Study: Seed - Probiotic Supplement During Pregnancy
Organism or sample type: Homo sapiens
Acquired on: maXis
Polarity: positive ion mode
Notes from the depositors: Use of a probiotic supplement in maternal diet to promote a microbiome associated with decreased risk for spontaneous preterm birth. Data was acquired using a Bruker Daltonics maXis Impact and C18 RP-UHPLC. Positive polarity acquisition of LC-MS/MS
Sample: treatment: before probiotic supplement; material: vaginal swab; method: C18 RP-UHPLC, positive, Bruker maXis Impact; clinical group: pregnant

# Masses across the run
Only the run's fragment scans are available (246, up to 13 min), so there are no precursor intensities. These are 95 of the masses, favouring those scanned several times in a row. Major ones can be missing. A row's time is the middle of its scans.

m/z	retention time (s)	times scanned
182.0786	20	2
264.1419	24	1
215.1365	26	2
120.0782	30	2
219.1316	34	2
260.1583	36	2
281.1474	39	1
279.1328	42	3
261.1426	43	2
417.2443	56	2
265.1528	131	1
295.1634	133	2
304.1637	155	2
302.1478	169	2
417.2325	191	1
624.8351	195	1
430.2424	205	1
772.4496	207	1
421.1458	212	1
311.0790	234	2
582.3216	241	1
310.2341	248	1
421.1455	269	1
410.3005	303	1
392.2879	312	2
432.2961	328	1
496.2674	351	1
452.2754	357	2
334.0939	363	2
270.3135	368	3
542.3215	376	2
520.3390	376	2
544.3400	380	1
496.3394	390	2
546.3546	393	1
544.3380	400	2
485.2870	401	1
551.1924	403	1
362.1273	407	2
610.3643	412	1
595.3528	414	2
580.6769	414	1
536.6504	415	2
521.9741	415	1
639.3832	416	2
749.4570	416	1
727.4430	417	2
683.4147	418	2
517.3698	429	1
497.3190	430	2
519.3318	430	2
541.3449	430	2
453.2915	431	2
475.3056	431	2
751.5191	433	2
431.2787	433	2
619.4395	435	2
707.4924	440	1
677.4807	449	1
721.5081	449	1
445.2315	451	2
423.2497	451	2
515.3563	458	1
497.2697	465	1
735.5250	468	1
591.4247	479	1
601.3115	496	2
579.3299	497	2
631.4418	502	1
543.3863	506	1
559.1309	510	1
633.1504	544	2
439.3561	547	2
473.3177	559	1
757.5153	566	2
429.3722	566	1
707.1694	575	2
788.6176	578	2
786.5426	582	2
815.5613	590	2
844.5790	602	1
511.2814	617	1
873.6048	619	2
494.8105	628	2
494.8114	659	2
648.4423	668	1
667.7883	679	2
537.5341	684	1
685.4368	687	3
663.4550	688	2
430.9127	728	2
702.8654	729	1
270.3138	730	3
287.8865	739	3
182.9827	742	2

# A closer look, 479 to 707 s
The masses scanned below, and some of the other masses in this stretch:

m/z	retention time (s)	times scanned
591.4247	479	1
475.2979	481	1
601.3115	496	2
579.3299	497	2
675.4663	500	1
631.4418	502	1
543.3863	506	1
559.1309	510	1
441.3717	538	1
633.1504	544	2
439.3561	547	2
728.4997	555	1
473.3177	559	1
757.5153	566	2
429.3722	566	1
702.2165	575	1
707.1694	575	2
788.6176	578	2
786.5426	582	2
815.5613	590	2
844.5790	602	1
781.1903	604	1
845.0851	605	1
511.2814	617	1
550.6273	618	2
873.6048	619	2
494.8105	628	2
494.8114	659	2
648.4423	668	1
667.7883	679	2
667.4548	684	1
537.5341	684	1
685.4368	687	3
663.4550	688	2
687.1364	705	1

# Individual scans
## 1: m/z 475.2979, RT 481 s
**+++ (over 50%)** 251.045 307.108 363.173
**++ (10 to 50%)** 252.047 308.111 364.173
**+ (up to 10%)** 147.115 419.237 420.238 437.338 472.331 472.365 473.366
Likely formula C28H43O4P ([M+H]+, ion C28H44O4P+). Likely class: Organic phosphoric acids and derivatives.
Peak assignments: m/z 419.237 C24H36O4P+ | m/z 363.173 C20H28O4P+ | m/z 307.108 C16H20O4P+ | m/z 147.115 C11H15+

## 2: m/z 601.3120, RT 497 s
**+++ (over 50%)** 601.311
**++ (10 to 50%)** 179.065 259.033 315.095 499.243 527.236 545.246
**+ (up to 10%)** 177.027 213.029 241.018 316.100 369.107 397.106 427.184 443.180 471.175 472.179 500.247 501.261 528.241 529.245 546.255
Likely formula C28H51O10P ([M+Na]+, ion C28H51NaO10P+). A better scan would help confirm this.
Peak assignments: m/z 601.311 C28H51NaO10P+ precursor | m/z 545.246 C24H43NaO10P+ | m/z 529.245 C24H43NaO9P+ | m/z 527.236 C24H41NaO9P+ | m/z 471.175 C20H33NaO9P+ | m/z 443.180 C19H33NaO8P+ | m/z 427.184 C19H33NaO7P+ | m/z 369.107 C15H23NaO7P+ | m/z 179.065 C8H12NaO3+ | m/z 177.027 C4H11NaO4P+

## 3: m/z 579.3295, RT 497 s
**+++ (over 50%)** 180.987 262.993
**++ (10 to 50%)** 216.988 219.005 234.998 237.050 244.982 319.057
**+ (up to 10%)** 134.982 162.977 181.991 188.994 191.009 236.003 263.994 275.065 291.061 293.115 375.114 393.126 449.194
Appears at about the same time as scan 2, and the two masses fit one molecule, C28H51O10P, as [M+Na]+ there and [M+H]+ here. The ion is then C28H52O10P+.
Structure candidates for C28H51O10P [M+H]+, most likely first: CCCCOC(=O)CC(C(=O)OCCCC)P(=O)(OCCCC)C(CC(=O)OCCCC)C(=O)OCCCC (in silico): 0.13 | not listed: 0.87
Peak assignments: m/z 449.194 C20H34O9P+ | m/z 393.126 C16H26O9P+ | m/z 275.065 C11H16O6P+ | m/z 244.982 C8H6O7P+ | m/z 237.050 C8H14O6P+ | m/z 234.998 C7H8O7P+ | m/z 216.988 C7H6O6P+ | m/z 191.009 C6H8O5P+ | m/z 180.987 C4H6O6P+ | m/z 162.977 C4H4O5P+ | m/z 134.982 C3H4O4P+

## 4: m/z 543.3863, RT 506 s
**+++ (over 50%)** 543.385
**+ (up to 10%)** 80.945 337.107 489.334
Tentative composition C28H56NaO8+. Another ion of the same compound would help confirm this.

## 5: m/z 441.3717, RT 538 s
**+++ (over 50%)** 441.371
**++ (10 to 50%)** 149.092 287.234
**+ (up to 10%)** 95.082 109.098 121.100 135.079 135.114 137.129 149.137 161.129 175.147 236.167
Likely formula C30H48O2 ([M+H]+, ion C30H49O2+).

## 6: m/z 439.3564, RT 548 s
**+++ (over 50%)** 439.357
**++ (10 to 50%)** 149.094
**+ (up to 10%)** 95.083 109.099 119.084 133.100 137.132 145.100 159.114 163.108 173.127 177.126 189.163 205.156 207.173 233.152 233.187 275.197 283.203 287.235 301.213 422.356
Tentative composition C30H47O2+.
Peak assignments: m/z 439.357 C30H47O2+ precursor | m/z 301.213 C20H29O2+ | m/z 287.235 C20H31O+ | m/z 283.203 C20H27O+ | m/z 275.197 C18H27O2+ | m/z 233.187 C16H25O+ | m/z 233.152 C15H21O2+ | m/z 207.173 C14H23O+ | m/z 205.156 C14H21O+ | m/z 189.163 C14H21+ | m/z 177.126 C12H17O+ | m/z 149.094 C10H13O+ | m/z 145.100 C11H13+ | m/z 137.132 C10H17+ | m/z 133.100 C10H13+ | m/z 119.084 C9H11+ | m/z 95.083 C7H11+

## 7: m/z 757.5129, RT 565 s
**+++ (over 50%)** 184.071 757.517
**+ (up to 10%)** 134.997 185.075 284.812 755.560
Tentatively the lipid PS O-34:5 (C40H70NO9P, [M+NH4]+).
Peak assignments: m/z 757.517 C40H74N2O9P+ precursor | m/z 184.071 C5H15NO4P+

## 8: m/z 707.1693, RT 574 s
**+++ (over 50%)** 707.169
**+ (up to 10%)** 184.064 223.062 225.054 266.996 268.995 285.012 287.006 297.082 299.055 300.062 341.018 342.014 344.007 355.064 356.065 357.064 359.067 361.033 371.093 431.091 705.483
Reads as siloxane background ion. A better scan would help confirm this.

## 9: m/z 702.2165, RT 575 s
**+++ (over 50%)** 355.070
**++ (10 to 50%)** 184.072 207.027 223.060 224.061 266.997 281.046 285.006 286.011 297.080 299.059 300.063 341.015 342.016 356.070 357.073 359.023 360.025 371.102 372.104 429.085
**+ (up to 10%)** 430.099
Reads as siloxane background ion.

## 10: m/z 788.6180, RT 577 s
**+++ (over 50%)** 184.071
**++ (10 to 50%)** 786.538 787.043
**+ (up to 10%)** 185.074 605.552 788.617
Tentatively the lipid SM 38:3;O3 (C43H83N2O7P, [M+NH4]+).

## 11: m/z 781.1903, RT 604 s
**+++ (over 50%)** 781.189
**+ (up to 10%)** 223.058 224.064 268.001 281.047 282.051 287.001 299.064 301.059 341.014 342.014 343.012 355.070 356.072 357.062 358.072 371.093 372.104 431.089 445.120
Reads as siloxane background ion.

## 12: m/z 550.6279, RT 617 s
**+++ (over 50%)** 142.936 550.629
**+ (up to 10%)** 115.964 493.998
Reads as inorganic or metal-containing ion.

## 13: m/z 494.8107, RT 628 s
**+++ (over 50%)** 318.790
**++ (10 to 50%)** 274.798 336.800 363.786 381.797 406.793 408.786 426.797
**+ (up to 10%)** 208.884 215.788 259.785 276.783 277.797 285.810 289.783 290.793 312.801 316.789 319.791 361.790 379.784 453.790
Reads as inorganic or metal-containing ion.

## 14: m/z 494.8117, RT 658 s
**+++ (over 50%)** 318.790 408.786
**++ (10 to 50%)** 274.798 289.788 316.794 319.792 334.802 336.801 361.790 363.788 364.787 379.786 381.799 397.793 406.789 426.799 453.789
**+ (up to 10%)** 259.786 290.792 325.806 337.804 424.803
Reads as inorganic or metal-containing ion.

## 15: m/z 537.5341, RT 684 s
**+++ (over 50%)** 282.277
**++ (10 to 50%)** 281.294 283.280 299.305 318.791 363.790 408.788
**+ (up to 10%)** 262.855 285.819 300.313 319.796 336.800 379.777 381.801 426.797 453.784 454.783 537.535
Tentatively N-[2-(hexadecanoylamino)ethyl]hexadecanamide, CCCCCCCCCCCCCCCC(=O)NCCNC(=O)CCCCCCCCCCCCCCC or a related isomer (C34H68N2O2, [M+H]+). Likely class: Fatty Acyls.
Peak assignments: m/z 537.535 C34H69N2O2+ precursor | m/z 299.305 C18H39N2O+ | m/z 282.277 C18H36NO+ | m/z 281.294 C18H37N2+

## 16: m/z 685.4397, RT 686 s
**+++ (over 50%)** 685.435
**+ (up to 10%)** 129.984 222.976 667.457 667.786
Ion formula C42H63NaO4P+; adduct and structure open. Another ion of the same compound would help confirm this.

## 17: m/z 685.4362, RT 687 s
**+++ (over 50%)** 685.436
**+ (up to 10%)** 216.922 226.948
Tentative composition C42H63NaO4P+. Another ion of the same compound would help confirm this.

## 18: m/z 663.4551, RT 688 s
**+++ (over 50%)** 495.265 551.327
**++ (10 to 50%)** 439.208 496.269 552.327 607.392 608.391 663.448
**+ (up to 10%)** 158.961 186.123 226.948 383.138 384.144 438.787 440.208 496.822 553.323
C42H63O4P, seen as [M+H]+. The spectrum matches Tris(2,4-di-tert-butylphenyl)phosphate, CC(C)(C)c1ccc(OP(=O)(Oc2ccc(C(C)(C)C)cc2C(C)(C)C)Oc2ccc(C(C)(C)C)cc2C(C)(C)C)c(C(C)(C)C)c1 (MSI level 2). Compound class: Organic acids and derivatives > Organic phosphoric acids and derivatives.
Peak assignments: m/z 663.448 C42H64O4P+ precursor | m/z 607.392 C38H56O4P+ | m/z 551.327 C34H48O4P+ | m/z 495.265 C30H40O4P+ | m/z 383.138 C22H24O4P+

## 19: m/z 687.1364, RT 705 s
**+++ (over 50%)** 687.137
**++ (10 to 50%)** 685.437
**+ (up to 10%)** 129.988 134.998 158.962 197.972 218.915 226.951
Reads as inorganic or metal-containing ion. A better scan would help confirm this.

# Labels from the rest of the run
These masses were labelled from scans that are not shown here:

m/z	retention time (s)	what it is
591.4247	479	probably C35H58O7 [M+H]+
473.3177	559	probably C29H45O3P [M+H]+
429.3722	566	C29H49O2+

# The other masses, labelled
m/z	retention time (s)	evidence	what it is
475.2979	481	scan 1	probably C28H43O4P [M+H]+
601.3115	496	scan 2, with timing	probably [M+Na]+ of the molecule that gives 579.3299 (C28H51O10P)
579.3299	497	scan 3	probably C28H51O10P [M+H]+
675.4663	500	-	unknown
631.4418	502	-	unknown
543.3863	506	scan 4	tentatively C28H56NaO8+
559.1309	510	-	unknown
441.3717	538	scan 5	probably C30H48O2 [M+H]+
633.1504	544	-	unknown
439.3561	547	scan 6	tentatively C30H47O2+
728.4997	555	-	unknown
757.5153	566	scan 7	tentatively PS O-34:5, C40H70NO9P [M+NH4]+
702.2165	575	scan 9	probably a siloxane background ion
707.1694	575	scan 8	probably a siloxane background ion
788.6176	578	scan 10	tentatively SM 38:3;O3, C43H83N2O7P [M+NH4]+
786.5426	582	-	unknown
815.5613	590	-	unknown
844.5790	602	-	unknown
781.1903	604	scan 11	probably a siloxane background ion
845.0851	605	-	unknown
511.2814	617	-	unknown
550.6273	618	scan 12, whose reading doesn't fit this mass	unknown
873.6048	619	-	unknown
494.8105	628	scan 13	probably an inorganic or metal-containing ion
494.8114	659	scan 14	probably an inorganic or metal-containing ion
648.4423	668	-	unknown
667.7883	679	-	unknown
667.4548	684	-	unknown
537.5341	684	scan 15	tentatively N-[2-(hexadecanoylamino)ethyl]hexadecanamide or an isomer, C34H68N2O2 [M+H]+, usually a lab contaminant
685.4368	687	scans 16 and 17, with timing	probably [M+Na]+ of the molecule that gives 663.4550 (putatively Tris(2,4-di-tert-butylphenyl)phosphate), usually a lab contaminant
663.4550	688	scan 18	putatively Tris(2,4-di-tert-butylphenyl)phosphate, C42H63O4P [M+H]+, usually a lab contaminant
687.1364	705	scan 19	probably an inorganic or metal-containing ion

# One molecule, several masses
- At 497 s, 2 masses probably come from one molecule, C28H51O10P: 579.3299 [M+H]+ and 601.3115 [M+Na]+.
- At 688 s, 2 masses probably come from one molecule, putatively Tris(2,4-di-tert-butylphenyl)phosphate (C42H63O4P), usually a lab contaminant: 663.4550 [M+H]+ and 685.4368 [M+Na]+.